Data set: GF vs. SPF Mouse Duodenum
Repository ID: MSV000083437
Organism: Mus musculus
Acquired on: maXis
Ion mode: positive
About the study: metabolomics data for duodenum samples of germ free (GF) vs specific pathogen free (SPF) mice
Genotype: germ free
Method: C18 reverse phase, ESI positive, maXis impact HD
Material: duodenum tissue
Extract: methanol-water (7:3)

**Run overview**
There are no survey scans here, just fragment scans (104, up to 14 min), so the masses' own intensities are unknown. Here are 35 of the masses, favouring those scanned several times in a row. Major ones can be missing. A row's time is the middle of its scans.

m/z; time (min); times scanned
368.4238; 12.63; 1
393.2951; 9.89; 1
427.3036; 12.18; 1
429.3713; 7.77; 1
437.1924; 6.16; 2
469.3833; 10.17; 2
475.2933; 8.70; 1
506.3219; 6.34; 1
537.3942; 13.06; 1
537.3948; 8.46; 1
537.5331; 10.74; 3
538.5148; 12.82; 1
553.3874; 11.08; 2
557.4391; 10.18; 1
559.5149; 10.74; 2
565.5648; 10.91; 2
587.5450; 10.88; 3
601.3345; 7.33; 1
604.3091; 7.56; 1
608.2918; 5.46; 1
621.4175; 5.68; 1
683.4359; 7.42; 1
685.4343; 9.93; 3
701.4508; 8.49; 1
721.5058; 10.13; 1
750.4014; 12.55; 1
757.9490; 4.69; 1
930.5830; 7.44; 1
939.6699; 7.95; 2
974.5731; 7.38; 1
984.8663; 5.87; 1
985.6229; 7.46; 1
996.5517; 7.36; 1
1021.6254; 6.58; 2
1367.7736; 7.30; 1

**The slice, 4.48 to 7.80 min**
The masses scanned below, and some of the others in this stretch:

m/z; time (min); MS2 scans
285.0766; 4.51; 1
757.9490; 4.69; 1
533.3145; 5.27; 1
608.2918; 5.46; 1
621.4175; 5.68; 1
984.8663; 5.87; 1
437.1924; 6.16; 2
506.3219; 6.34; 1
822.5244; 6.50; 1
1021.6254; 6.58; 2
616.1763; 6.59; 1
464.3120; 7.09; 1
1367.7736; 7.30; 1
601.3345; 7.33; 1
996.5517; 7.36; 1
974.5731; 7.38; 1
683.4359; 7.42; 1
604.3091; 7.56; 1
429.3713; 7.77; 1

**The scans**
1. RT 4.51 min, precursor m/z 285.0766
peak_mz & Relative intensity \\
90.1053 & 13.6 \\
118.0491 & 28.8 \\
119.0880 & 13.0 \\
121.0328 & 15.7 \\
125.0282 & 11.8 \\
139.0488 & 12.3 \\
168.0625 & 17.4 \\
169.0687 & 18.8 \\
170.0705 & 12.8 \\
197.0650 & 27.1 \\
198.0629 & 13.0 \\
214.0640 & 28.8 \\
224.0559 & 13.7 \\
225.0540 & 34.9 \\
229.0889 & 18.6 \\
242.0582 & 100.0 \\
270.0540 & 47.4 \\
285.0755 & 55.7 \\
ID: [M+H]+ of C16H12O5; a weak lead is Glycitein, COc1cc2c(=O)c(-c3ccc(O)cc3)coc2cc1O or something close to it. Much of the strong signal is not assigned to this ion.

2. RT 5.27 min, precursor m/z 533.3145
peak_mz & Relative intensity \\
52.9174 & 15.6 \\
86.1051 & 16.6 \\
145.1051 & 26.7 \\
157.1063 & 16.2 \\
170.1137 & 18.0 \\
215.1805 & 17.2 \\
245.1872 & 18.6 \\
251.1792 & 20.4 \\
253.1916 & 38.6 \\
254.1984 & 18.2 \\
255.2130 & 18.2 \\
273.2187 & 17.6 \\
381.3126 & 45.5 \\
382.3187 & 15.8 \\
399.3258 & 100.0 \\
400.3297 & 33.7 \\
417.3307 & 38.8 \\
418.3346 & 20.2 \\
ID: Composition C27H49O8S+; not identified further. Much of the strong signal is not assigned to this ion.

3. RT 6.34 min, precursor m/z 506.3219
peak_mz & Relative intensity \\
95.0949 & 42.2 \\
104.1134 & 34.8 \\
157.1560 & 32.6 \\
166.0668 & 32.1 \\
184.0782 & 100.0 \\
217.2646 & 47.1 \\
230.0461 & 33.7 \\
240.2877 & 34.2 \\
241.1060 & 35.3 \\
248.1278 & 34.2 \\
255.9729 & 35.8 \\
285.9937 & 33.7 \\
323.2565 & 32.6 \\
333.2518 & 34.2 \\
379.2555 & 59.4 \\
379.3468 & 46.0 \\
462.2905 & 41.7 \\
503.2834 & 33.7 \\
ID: Not annotated.

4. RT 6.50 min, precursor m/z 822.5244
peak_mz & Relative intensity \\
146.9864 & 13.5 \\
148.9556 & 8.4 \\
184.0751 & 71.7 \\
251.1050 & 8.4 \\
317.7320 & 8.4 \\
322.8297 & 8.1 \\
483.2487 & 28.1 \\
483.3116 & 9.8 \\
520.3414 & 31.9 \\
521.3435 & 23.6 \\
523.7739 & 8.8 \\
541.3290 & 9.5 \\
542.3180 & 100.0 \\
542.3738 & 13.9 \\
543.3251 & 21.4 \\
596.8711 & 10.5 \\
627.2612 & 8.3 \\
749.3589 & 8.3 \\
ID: Best ion formula, uncertain: C45H77NO10P+. This spectrum alone may not be enough to confirm it. Estimated probability 0.62.
Peak formulas, by exact mass: m/z 543.3251 C32H48O5P+; m/z 542.3738 C33H53NO3P+; m/z 542.3180 C32H47O5P+•; m/z 541.3290 C29H50O7P+; m/z 520.3414 C26H51NO7P+; m/z 483.3116 C30H43O5+; m/z 483.2487 C25H40O7P+; m/z 251.1050 C10H20O5P+; m/z 184.0751 C12H10NO+

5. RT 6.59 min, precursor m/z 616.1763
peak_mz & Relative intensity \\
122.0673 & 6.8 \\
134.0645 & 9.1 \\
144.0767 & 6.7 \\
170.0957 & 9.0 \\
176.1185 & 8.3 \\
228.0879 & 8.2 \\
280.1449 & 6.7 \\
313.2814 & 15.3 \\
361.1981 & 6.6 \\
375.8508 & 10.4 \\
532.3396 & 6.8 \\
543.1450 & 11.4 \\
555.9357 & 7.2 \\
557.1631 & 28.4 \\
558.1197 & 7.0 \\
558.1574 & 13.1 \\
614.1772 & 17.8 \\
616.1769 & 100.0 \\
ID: Small ions: 170.0957 C12H12N+, 144.0767 C5H10N3O2+.

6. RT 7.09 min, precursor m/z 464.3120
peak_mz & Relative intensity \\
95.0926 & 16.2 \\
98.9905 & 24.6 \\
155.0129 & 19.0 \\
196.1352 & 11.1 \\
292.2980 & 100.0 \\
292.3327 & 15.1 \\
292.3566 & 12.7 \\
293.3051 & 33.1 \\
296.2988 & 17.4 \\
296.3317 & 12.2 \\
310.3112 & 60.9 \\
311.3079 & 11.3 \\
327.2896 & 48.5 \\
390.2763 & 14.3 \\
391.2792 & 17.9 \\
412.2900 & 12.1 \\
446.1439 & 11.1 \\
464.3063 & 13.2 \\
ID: Best ion formula, uncertain: C23H47NO6P+.

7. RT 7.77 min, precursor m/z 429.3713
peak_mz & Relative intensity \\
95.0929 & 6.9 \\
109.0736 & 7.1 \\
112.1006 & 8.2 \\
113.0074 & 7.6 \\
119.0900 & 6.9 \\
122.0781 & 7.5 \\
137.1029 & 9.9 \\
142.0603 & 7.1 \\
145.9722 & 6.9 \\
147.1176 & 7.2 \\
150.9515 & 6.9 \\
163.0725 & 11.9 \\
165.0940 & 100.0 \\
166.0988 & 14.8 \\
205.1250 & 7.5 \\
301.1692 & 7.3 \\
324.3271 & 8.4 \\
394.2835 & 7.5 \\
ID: Best ion formula, uncertain: C29H49O2+. Much of the strong signal is not assigned to this ion.

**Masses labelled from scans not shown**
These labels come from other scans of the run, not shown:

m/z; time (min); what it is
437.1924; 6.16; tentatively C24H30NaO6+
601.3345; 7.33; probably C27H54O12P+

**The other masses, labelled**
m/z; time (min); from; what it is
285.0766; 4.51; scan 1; tentatively Glycitein or an isomer, C16H12O5 [M+H]+ (the spectrum may be mixed)
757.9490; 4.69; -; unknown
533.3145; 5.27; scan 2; probably C27H49O8S+ (the spectrum may be mixed)
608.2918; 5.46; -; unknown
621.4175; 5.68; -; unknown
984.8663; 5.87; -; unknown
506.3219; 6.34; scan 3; unknown
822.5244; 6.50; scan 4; tentatively C45H77NO10P+
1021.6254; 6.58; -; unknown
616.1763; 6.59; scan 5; unknown
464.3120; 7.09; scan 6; tentatively C23H47NO6P+
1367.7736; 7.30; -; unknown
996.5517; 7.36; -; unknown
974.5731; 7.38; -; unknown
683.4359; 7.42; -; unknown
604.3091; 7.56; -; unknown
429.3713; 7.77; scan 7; tentatively C29H49O2+ (the spectrum may be mixed)